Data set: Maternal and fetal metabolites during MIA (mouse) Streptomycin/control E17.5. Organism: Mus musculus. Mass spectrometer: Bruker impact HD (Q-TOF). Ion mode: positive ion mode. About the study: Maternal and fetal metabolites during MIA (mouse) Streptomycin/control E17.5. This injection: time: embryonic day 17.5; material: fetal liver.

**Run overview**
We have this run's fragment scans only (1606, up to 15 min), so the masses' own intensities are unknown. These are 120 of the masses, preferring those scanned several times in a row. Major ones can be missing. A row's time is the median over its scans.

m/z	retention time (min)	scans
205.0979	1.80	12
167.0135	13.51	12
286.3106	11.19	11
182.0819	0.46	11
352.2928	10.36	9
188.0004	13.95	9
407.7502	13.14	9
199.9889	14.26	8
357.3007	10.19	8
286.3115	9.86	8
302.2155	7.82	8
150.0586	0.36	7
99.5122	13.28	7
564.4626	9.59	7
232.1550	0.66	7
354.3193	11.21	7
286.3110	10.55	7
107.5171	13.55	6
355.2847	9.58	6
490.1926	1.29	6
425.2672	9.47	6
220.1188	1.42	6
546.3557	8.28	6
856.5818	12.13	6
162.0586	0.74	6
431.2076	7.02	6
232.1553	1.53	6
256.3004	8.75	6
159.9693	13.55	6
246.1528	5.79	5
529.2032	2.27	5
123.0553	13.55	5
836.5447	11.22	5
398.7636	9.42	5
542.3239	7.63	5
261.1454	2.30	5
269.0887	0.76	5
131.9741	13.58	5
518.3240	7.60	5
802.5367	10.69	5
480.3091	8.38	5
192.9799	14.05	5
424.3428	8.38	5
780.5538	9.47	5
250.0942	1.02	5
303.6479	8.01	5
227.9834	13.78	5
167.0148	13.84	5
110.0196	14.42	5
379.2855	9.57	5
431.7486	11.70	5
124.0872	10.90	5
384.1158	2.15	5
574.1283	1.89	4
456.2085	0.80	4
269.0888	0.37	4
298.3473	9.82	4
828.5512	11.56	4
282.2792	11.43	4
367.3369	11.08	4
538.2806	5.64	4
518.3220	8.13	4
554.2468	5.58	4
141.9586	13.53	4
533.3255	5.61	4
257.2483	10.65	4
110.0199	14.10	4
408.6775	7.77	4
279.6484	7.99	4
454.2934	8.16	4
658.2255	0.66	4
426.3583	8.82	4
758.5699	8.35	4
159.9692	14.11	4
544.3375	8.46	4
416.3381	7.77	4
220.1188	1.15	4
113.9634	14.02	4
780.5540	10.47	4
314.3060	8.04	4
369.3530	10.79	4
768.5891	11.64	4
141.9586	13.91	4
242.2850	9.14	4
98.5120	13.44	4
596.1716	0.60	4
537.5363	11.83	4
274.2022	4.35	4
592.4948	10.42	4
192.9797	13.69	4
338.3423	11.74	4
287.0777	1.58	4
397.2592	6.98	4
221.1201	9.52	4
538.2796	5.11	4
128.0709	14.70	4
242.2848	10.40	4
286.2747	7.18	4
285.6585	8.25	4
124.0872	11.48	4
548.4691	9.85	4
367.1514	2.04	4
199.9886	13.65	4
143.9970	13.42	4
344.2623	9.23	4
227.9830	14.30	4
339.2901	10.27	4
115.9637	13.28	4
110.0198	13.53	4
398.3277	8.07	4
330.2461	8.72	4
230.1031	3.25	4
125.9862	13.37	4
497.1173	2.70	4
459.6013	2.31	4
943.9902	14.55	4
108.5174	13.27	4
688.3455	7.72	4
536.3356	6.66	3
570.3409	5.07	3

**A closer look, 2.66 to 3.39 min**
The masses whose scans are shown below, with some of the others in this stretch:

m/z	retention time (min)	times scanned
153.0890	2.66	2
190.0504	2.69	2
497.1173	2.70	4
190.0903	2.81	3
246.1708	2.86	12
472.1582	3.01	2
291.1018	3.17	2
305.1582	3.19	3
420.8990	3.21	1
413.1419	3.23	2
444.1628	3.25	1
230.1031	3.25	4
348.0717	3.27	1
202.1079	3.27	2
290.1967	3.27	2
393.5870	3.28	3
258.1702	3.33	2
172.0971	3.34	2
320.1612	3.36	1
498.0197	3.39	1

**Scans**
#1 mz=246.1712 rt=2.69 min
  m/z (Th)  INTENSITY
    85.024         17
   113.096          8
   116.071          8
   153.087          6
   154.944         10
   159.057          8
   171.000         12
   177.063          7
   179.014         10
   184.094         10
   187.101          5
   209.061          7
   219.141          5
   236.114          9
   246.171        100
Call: Ion formula C12H24NO4+; adduct and structure open. A better scan would help confirm this.

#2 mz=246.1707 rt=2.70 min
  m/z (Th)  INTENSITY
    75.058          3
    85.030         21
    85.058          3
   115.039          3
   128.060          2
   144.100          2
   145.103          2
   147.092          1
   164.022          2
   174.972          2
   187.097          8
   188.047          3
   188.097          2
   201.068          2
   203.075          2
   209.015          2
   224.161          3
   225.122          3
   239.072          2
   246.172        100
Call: Ion formula C12H24NO4+; adduct and structure open.
Annotated peaks:
  85.030 = C4H5O2+
  115.039 = C5H7O3+
  187.097 = C9H15O4+ (C3H9N lost)
  246.172 = precursor

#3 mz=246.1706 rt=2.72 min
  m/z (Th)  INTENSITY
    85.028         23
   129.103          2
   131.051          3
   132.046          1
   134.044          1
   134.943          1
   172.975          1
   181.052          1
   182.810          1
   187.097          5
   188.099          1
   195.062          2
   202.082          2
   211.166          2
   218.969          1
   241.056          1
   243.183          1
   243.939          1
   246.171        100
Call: Ion formula C12H24NO4+; adduct and structure open.
Annotated peaks:
  85.028 = C4H5O2+
  134.044 = C4H8NO4+
  187.097 = C9H15O4+ (C3H9N lost)
  246.171 = precursor

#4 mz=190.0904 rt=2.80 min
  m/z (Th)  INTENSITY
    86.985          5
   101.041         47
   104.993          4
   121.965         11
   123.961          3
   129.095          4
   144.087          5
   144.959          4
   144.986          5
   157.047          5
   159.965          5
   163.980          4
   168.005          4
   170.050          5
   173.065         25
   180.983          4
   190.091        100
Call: Best ion formula, uncertain: C8H16NO2S+. A better scan would help confirm this.

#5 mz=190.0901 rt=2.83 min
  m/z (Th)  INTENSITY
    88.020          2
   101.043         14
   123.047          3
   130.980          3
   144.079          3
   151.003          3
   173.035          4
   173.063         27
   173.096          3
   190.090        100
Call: Best ion formula, uncertain: C8H16NO2S+.
Annotated peaks:
  88.020 = C3H6NS+
  101.043 = C5H9S+ (C3H7NO2 lost)
  123.047 = C4H11O2S+ (C4H5N lost)
  173.063 = C8H13O2S+ (NH3 lost)
  190.090 = precursor

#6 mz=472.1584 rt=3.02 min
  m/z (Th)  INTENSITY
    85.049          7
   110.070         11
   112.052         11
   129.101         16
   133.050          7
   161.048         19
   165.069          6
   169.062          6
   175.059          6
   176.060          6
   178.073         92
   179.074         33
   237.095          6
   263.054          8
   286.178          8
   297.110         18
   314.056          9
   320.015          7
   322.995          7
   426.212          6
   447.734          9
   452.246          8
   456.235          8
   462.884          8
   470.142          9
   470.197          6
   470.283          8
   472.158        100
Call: Likely formula C20H21N7O7 ([M+H]+, ion C20H22N7O7+). Class: Carboxylic acids and derivatives.
Chance of each structure for C20H21N7O7 [M+H]+:
  0.46 10-Formyldihydrofolate, Nc1nc2c(c(=O)[nH]1)N=C(CN(C=O)c1ccc(C(=O)NC(CCC(=O)O)C(=O)O)cc1)CN2
  0.54 none of these
Annotated peaks:
  110.070 = C5H8N3+
  165.069 = C13H9+
  169.062 = C7H9N2O3+
  175.059 = C7H11O5+
  472.158 = precursor

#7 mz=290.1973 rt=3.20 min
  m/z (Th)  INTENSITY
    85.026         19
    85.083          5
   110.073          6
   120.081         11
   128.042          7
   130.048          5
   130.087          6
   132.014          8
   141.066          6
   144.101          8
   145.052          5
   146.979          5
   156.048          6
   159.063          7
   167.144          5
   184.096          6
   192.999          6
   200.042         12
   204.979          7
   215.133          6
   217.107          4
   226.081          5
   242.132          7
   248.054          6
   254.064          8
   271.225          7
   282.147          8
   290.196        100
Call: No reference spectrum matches. No formula scored well. By mass alone: 167.144 C11H19O+, 130.087 C6H12NO2+.

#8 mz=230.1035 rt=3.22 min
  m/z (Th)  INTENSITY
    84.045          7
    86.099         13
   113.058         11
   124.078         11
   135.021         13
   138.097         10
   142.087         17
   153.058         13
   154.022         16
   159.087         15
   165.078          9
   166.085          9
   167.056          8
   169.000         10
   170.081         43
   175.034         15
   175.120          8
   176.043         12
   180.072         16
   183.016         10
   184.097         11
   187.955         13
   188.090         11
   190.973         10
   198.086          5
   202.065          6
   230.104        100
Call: Best ion formula, uncertain: C10H16NO5+.

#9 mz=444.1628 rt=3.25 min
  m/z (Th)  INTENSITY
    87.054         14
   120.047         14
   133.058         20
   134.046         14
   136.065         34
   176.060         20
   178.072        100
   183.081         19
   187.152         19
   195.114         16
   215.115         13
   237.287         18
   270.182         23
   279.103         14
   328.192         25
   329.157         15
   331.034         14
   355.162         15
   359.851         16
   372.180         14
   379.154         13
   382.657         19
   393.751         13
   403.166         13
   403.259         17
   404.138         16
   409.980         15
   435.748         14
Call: Likely formula C19H21N7O6 ([M+H]+, ion C19H22N7O6+).

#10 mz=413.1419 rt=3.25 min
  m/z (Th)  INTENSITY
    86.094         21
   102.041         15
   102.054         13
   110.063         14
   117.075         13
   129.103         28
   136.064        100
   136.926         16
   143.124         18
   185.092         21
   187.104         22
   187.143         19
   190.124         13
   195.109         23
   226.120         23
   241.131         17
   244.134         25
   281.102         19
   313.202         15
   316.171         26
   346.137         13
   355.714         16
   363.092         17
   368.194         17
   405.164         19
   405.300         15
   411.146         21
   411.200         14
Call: [M+H]+ of C15H20N6O8; a weak lead is N6-Threonylcarbamoyladenosine, CC(O)C(NC(=O)Nc1ncnc2c1ncn2C1OC(CO)C(O)C1O)C(=O)O or something close to it. A better scan would help confirm this.
Chance of each structure for C15H20N6O8 [M+H]+:
  0.42 N6-Threonylcarbamoyladenosine, CC(O)C(NC(=O)Nc1ncnc2c1ncn2C1OC(CO)C(O)C1O)C(=O)O
  0.07 CC(O)C(NC(=O)Nc1ncnc2c1ncn2C1(CO)OCC(O)C1O)C(=O)O
  0.04 CC(O)C(NC(=O)Nc1ncnc2c1ncn2C1(O)COC(CO)C1O)C(=O)O
  0.47 none of these
Annotated peaks:
  102.054 = C4H8NO2+
  129.103 = C6H13N2O+
  185.092 = C8H13N2O3+
  190.124 = C12H16NO+
  195.109 = C5H15N4O4+
  346.137 = C12H20N5O7+ (C3HNO lost)

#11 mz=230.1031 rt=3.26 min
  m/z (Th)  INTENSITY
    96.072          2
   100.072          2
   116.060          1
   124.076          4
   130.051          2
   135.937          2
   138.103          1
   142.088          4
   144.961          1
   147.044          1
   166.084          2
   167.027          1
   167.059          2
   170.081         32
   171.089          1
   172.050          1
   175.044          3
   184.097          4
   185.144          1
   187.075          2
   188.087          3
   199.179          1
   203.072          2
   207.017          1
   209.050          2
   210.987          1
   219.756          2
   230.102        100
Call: Likely formula C10H15NO5 ([M+H]+, ion C10H16NO5+).
Annotated peaks:
  124.076 = C7H10NO+
  130.051 = C5H8NO3+
  147.044 = C9H7O2+
  170.081 = C8H12NO3+ (C2H4O2 lost)
  184.097 = C9H14NO3+ (CH2O2 lost)
  230.102 = precursor

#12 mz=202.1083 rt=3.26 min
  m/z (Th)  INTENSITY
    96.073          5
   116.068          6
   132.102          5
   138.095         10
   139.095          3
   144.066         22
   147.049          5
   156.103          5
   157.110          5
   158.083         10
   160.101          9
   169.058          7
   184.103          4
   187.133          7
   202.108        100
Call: Best ion formula, uncertain: C9H16NO4+. A better scan would help confirm this.

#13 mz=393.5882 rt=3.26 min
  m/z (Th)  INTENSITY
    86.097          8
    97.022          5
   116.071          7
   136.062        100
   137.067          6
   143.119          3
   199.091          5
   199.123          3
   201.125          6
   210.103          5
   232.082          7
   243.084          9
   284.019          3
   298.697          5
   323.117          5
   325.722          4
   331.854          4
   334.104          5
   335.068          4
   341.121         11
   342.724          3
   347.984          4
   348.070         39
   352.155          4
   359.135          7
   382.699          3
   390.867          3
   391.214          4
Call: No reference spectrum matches. No formula scored well. By mass alone: 116.071 C5H10NO2+, 86.097 C5H12N+.

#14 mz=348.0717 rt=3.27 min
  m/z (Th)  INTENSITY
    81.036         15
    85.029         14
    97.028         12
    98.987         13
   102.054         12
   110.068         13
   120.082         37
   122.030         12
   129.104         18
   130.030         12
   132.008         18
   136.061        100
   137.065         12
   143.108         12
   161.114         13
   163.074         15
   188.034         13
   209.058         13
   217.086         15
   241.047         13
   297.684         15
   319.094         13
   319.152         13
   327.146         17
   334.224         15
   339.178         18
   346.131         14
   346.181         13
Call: Best ion formula, uncertain: C10H15N5O7P+. The call may need more than this one scan.

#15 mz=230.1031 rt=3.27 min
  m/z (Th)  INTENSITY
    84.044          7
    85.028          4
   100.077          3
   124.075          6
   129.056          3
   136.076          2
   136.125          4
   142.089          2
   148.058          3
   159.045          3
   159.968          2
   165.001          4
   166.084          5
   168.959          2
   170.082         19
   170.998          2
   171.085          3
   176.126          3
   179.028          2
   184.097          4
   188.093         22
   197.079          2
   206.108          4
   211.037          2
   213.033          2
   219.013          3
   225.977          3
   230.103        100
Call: Ion formula C10H16NO5+; adduct and structure open.
Annotated peaks:
  84.044 = C4H6NO+
  85.028 = C4H5O2+
  124.075 = C7H10NO+
  136.076 = C8H10NO+ (C2H6O4 lost)
  159.045 = C10H7O2+
  170.082 = C8H12NO3+ (C2H4O2 lost)
  184.097 = C9H14NO3+ (CH2O2 lost)
  188.093 = C8H14NO4+ (C2H2O lost)
  230.103 = precursor

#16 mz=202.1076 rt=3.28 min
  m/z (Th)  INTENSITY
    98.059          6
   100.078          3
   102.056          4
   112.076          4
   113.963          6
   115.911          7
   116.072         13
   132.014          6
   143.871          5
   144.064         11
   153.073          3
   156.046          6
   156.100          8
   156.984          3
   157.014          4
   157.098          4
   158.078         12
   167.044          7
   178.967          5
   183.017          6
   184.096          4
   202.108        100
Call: Likely formula C9H15NO4 ([M+H]+, ion C9H16NO4+).

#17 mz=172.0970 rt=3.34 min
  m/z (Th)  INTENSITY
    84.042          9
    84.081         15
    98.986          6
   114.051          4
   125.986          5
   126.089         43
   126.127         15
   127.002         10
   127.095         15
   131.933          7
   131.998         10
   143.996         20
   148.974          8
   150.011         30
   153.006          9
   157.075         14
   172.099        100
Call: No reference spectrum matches. No formula scored well. By mass alone: 84.081 C5H10N+. Commonly read as 84.081 (lysine or pipecolate immonium), though other structures fit.

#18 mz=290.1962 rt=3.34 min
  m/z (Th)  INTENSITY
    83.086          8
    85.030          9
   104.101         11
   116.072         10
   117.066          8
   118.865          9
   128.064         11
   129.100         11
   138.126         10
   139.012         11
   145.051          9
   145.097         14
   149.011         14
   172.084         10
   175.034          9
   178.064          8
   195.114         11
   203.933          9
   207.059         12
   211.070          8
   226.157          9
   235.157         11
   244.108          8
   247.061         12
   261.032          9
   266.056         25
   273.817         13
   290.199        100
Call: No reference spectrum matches. No formula scored well. By mass alone: 116.072 C5H10NO2+, 85.030 C4H5O2+, 83.086 C6H11+.

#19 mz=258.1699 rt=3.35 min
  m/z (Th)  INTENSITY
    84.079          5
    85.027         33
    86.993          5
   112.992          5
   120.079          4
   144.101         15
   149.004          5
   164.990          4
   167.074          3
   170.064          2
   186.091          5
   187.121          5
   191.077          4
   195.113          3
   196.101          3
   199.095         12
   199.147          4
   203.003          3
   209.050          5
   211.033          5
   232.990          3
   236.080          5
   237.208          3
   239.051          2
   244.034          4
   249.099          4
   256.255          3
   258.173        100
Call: acylcarnitine; CAR 6:1; C13H23NO4; [M+H]+.
Annotated peaks:
  84.079 = C5H10N+
  85.027 = C4H5O2+
  144.101 = C7H14NO2+
  199.095 = C10H15O4+ (C3H9N lost)

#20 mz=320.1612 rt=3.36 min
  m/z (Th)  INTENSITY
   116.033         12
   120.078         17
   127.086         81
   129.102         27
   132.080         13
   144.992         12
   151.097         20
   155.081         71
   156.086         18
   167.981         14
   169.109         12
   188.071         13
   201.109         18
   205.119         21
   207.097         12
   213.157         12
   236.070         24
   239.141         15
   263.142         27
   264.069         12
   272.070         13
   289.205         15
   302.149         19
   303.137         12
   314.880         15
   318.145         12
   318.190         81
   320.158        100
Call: Best ion formula, uncertain: C16H22N3O4+.

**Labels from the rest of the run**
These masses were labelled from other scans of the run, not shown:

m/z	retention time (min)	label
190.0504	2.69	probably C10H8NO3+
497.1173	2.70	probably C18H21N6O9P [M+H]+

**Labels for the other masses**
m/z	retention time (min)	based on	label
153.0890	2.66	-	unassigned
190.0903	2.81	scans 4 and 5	tentatively C8H16NO2S+
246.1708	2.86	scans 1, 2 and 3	probably C12H24NO4+
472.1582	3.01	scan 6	probably C20H21N7O7 [M+H]+
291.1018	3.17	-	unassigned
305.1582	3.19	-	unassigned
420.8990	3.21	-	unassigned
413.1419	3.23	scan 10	tentatively N6-Threonylcarbamoyladenosine or an isomer, C15H20N6O8 [M+H]+
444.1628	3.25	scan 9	probably C19H21N7O6 [M+H]+
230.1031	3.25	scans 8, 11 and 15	probably C10H15NO5 [M+H]+
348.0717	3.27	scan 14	tentatively C10H15N5O7P+
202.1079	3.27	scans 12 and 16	probably C9H15NO4 [M+H]+
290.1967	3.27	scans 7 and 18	unassigned
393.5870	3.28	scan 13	unassigned
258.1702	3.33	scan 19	CAR 6:1, C13H23NO4 [M+H]+
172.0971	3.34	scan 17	unassigned
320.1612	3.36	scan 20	tentatively C16H22N3O4+
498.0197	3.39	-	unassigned